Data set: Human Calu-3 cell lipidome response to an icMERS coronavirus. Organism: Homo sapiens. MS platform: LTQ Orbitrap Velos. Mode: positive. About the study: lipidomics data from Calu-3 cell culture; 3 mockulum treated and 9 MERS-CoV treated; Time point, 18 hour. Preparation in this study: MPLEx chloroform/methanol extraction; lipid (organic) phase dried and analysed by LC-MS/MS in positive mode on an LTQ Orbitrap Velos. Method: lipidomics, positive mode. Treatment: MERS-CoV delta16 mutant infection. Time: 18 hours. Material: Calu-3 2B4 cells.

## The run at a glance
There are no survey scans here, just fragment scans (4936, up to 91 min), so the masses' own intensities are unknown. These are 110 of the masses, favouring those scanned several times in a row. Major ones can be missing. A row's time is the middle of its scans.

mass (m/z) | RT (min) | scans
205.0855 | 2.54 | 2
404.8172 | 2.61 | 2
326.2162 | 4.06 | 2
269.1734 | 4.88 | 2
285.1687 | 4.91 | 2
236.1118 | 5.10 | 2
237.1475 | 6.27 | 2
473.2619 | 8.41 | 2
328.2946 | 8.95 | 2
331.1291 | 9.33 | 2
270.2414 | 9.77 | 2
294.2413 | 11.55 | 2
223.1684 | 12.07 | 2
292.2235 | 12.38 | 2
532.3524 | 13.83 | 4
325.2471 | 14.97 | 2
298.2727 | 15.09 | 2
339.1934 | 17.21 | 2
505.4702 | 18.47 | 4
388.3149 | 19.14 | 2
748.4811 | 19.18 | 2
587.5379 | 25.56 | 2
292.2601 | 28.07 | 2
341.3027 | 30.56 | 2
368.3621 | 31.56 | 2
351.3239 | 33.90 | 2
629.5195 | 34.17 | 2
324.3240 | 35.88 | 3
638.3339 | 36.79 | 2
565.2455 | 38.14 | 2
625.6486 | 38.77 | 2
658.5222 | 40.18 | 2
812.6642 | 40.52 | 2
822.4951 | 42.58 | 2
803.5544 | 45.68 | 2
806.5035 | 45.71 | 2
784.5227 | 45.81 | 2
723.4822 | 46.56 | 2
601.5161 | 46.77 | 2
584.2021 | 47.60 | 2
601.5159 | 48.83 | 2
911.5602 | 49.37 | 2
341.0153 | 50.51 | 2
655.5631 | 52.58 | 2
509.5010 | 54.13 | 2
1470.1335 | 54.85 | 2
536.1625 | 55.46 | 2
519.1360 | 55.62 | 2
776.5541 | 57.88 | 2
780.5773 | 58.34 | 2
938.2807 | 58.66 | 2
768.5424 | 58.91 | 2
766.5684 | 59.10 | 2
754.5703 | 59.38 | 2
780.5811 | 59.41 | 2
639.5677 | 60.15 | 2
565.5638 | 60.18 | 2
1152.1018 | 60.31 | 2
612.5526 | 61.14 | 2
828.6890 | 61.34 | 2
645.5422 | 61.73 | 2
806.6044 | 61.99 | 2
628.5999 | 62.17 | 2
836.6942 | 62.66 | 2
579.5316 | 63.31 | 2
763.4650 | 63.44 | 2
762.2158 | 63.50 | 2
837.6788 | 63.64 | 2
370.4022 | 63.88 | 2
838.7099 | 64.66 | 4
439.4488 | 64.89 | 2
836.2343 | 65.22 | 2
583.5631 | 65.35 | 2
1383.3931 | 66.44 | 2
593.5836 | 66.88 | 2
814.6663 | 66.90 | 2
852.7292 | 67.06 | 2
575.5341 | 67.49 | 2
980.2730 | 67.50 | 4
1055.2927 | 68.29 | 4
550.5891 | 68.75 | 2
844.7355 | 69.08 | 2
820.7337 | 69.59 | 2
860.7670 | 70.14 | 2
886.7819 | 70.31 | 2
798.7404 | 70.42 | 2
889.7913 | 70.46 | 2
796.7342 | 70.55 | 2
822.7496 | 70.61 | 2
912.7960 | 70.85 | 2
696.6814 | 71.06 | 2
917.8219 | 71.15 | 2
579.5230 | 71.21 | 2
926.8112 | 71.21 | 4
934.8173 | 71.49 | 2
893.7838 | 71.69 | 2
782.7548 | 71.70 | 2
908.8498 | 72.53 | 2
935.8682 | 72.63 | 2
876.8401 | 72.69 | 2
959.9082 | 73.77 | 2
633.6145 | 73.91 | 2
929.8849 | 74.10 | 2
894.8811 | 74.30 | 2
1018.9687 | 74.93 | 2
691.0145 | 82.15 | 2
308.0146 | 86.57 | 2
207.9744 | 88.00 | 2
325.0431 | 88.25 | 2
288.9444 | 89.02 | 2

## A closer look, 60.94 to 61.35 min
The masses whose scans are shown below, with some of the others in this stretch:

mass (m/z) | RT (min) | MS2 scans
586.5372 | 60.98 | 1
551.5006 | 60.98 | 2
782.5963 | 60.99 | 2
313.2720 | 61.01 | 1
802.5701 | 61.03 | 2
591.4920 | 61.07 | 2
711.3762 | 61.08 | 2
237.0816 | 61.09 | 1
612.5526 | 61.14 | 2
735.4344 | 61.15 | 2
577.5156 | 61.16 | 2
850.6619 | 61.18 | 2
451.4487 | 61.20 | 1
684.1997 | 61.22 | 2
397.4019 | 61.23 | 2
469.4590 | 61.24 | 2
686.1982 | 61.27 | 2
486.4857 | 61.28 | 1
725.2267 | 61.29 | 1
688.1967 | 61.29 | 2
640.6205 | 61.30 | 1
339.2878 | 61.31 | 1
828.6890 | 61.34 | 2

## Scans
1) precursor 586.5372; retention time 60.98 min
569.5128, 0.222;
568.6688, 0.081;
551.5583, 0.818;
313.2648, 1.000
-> Ion formula probably C35H72NO5+. A better scan would help confirm this. Some main peaks are unassigned, so the spectrum may be mixed.

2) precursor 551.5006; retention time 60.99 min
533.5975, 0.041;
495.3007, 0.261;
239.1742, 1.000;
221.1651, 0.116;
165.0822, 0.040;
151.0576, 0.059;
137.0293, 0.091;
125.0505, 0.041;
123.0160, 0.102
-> Ion formula C35H67O4+; adduct and structure open. A better scan would help confirm this.

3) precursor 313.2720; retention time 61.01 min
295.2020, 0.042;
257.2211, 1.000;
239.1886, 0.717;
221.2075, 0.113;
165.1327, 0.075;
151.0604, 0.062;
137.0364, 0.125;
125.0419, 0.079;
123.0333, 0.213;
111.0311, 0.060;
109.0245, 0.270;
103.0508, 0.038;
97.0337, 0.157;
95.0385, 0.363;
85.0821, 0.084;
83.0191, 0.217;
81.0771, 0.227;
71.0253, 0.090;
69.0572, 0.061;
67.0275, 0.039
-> Ion formula probably C19H37O3+. A better scan would help confirm this. Some main peaks are unassigned, so the spectrum may be mixed.

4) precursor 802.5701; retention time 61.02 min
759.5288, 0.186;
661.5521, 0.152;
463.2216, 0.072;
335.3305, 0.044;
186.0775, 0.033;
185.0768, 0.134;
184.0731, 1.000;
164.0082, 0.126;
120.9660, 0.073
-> Ion formula probably C45H82NNaO7P+. This ion alone may not settle the call. (p = 0.61).
Peak formulas, by exact mass:
  164.0082 = C2H8NNaO4P+
  335.3305 = C23H43O+
  463.2216 = C23H37NaO6P+
  661.5521 = C43H74NaO3+
  759.5288 = C43H77NaO7P+ loss of C2H5N

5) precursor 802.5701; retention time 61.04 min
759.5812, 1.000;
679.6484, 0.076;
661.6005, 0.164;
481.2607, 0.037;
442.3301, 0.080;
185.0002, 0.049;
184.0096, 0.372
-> Ion formula probably C45H82NNaO7P+. This ion alone may not settle the call. Some main peaks are unassigned, so the spectrum may be mixed.

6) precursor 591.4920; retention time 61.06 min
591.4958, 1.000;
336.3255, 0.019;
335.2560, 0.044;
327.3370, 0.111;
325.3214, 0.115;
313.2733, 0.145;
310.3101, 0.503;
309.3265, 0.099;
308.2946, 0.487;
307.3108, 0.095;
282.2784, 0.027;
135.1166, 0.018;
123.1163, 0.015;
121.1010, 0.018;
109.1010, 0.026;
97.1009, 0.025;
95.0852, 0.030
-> Ion formula probably C35H68NaO5+. Some main peaks are unassigned, so the spectrum may be mixed.

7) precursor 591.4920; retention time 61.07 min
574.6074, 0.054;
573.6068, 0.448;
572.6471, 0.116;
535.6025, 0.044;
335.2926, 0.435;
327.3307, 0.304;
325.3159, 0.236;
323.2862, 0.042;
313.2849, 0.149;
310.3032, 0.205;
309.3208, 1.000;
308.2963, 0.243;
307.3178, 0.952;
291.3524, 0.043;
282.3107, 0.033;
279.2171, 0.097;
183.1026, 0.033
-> Ion formula C35H68NaO5+; adduct and structure open. A better scan would help confirm this.

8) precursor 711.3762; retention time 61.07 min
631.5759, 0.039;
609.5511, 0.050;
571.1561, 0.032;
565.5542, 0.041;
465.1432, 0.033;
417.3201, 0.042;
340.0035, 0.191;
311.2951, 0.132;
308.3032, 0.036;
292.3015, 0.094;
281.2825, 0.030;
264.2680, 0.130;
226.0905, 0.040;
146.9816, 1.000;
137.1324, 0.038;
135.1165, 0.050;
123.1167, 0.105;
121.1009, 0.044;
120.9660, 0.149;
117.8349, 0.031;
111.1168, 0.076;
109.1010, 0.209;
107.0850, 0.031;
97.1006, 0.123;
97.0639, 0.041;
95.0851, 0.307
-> Small ions: 135.1165 C10H15+, 123.1167 C9H15+, 111.1168 C8H15+, 109.1010 C8H13+, 97.1006 C7H13+, 95.0851 C7H11+.

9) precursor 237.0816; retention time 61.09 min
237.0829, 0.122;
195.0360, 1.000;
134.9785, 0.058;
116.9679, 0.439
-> Reads as inorganic or metal-containing ion. (p = 0.93)

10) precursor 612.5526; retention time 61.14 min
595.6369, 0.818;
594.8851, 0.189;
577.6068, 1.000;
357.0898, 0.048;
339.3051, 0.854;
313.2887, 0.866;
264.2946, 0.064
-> Ion formula probably C37H74NO5+. Some main peaks are unassigned, so the spectrum may be mixed.

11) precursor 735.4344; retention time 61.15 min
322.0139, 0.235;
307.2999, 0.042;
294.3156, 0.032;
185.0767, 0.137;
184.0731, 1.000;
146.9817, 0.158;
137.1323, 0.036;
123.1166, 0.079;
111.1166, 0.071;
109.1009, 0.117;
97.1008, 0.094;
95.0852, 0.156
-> Small ions: 123.1166 C9H15+, 111.1166 C8H15+, 109.1009 C8H13+, 97.1008 C7H13+, 95.0852 C7H11+.

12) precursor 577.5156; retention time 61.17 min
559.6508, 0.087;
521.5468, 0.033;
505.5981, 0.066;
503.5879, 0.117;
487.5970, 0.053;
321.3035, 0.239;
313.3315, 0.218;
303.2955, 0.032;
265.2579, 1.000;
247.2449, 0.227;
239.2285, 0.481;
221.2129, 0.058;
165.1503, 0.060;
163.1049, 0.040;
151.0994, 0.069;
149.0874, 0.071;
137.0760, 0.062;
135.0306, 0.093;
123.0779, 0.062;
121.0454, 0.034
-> Ion formula probably C37H69O4+. A better scan would help confirm this. Some main peaks are unassigned, so the spectrum may be mixed.

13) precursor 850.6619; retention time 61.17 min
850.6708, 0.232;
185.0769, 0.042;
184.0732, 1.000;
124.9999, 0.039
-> C50H93NO7P+; most likely C50H92NO7P as [M+H]+. No structure assigned. (p = 0.79).
Peak formulas, by exact mass:
  184.0732 = C5H15NO4P+
  850.6708 = precursor

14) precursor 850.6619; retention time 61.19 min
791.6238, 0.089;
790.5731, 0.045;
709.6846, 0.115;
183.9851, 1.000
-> Ion formula probably C50H93NO7P+. A better scan would help confirm this.

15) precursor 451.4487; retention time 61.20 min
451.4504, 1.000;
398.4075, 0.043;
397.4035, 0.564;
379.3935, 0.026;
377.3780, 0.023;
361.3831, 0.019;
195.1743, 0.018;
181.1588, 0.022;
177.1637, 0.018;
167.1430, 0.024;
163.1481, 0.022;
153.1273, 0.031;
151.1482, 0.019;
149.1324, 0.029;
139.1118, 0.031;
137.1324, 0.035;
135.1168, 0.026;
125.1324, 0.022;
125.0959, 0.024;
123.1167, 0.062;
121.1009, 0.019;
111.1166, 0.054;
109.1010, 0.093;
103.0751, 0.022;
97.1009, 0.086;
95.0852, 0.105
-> Ion formula probably C30H59O2+. This ion alone may not settle the call. (p = 0.63).
Peak formulas, by exact mass:
  95.0852 = C7H11+
  97.1009 = C7H13+
  109.1010 = C8H13+
  111.1166 = C8H15+
  123.1167 = C9H15+
  125.0959 = C8H13O+
  135.1168 = C10H15+
  137.1324 = C10H17+
  139.1118 = C9H15O+
  149.1324 = C11H17+
  153.1273 = C10H17O+
  167.1430 = C11H19O+
  377.3780 = C26H49O+ loss of C4H10O
  379.3935 = C26H51O+ loss of C4H8O
  397.4035 = C26H53O2+ loss of C4H6
  451.4504 = precursor

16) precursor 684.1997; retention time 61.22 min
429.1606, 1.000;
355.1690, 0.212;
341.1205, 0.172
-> Reads as siloxane background ion. A better scan would help confirm this. (p = 0.93)

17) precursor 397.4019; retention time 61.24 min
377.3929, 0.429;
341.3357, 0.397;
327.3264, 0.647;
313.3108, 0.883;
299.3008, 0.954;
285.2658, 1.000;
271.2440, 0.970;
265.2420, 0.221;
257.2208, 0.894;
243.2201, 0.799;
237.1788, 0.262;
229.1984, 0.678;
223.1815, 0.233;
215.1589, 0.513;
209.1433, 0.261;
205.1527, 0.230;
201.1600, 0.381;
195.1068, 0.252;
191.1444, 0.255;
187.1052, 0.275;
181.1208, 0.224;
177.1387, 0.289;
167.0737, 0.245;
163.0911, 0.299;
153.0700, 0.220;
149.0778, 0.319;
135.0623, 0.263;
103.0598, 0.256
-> Ion formula probably C26H53O2+. Some main peaks are unassigned, so the spectrum may be mixed.

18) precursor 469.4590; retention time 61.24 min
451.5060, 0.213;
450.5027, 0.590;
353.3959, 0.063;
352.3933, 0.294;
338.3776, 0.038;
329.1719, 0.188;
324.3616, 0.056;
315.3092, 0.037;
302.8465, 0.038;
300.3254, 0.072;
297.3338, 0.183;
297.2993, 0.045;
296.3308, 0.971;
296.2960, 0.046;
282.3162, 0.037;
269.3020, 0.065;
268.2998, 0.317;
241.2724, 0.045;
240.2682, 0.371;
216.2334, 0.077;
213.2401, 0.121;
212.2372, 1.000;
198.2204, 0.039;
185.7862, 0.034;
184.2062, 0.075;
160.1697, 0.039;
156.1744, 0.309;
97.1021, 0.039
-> Ion formula probably C30H61O3+. A better scan would help confirm this.

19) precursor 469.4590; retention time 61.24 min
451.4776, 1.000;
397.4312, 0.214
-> Ion formula probably C30H61O3+. A better scan would help confirm this. Some main peaks are unassigned, so the spectrum may be mixed.

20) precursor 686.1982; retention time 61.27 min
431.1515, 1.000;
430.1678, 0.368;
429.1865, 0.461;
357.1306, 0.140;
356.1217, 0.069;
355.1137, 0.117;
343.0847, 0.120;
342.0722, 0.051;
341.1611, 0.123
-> Reads as siloxane background ion. A better scan would help confirm this. (p = 0.93)

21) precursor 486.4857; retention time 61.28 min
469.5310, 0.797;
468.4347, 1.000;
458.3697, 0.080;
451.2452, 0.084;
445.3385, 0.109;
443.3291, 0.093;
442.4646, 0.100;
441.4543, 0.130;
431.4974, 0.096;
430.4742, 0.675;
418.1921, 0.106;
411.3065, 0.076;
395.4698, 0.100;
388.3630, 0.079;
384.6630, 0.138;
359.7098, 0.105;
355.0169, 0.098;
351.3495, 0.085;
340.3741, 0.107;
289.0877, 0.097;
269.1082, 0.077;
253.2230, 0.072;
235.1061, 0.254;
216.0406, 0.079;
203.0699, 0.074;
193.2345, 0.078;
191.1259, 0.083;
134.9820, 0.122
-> Ion formula probably C30H64NO3+. A better scan would help confirm this.

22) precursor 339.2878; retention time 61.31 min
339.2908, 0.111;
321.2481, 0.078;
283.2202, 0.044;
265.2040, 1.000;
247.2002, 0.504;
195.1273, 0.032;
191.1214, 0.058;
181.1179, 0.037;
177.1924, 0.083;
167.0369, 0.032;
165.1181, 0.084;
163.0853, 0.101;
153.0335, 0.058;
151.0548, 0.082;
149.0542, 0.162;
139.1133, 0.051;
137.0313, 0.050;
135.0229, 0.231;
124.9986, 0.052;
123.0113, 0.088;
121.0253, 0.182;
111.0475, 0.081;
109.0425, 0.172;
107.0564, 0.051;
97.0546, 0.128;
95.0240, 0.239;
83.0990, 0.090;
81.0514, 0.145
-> Ion formula probably C21H39O3+. A better scan would help confirm this. Some main peaks are unassigned, so the spectrum may be mixed.

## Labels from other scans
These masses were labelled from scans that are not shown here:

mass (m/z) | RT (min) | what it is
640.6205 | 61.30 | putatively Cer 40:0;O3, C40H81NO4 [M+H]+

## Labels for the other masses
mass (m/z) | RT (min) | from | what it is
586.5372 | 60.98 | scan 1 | tentatively C35H72NO5+ (the spectrum may be mixed)
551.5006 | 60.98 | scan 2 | probably C35H67O4+
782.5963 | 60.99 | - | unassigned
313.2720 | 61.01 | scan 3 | tentatively C19H37O3+ (the spectrum may be mixed)
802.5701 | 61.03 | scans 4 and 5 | tentatively C45H82NNaO7P+
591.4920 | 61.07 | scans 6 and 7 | tentatively C35H68NaO5+ (the spectrum may be mixed)
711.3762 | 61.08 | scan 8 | unassigned
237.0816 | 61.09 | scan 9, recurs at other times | probably an inorganic or metal-containing ion (perhaps background, or a peak's tail)
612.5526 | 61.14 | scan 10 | tentatively C37H74NO5+ (the spectrum may be mixed)
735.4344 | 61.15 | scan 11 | unassigned
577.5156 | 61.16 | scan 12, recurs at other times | tentatively C37H69O4+ (the spectrum may be mixed) (perhaps background, or a peak's tail)
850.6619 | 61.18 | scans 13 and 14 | probably C50H92NO7P [M+H]+
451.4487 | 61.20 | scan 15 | tentatively C30H59O2+
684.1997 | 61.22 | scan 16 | probably a siloxane background ion
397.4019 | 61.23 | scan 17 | tentatively C26H53O2+ (the spectrum may be mixed)
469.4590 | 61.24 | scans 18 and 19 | tentatively C30H61O3+
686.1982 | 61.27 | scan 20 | probably a siloxane background ion
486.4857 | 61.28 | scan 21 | tentatively C30H64NO3+
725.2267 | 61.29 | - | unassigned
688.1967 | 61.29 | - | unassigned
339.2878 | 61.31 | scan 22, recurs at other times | tentatively C21H39O3+ (the spectrum may be mixed) (perhaps background, or a peak's tail)
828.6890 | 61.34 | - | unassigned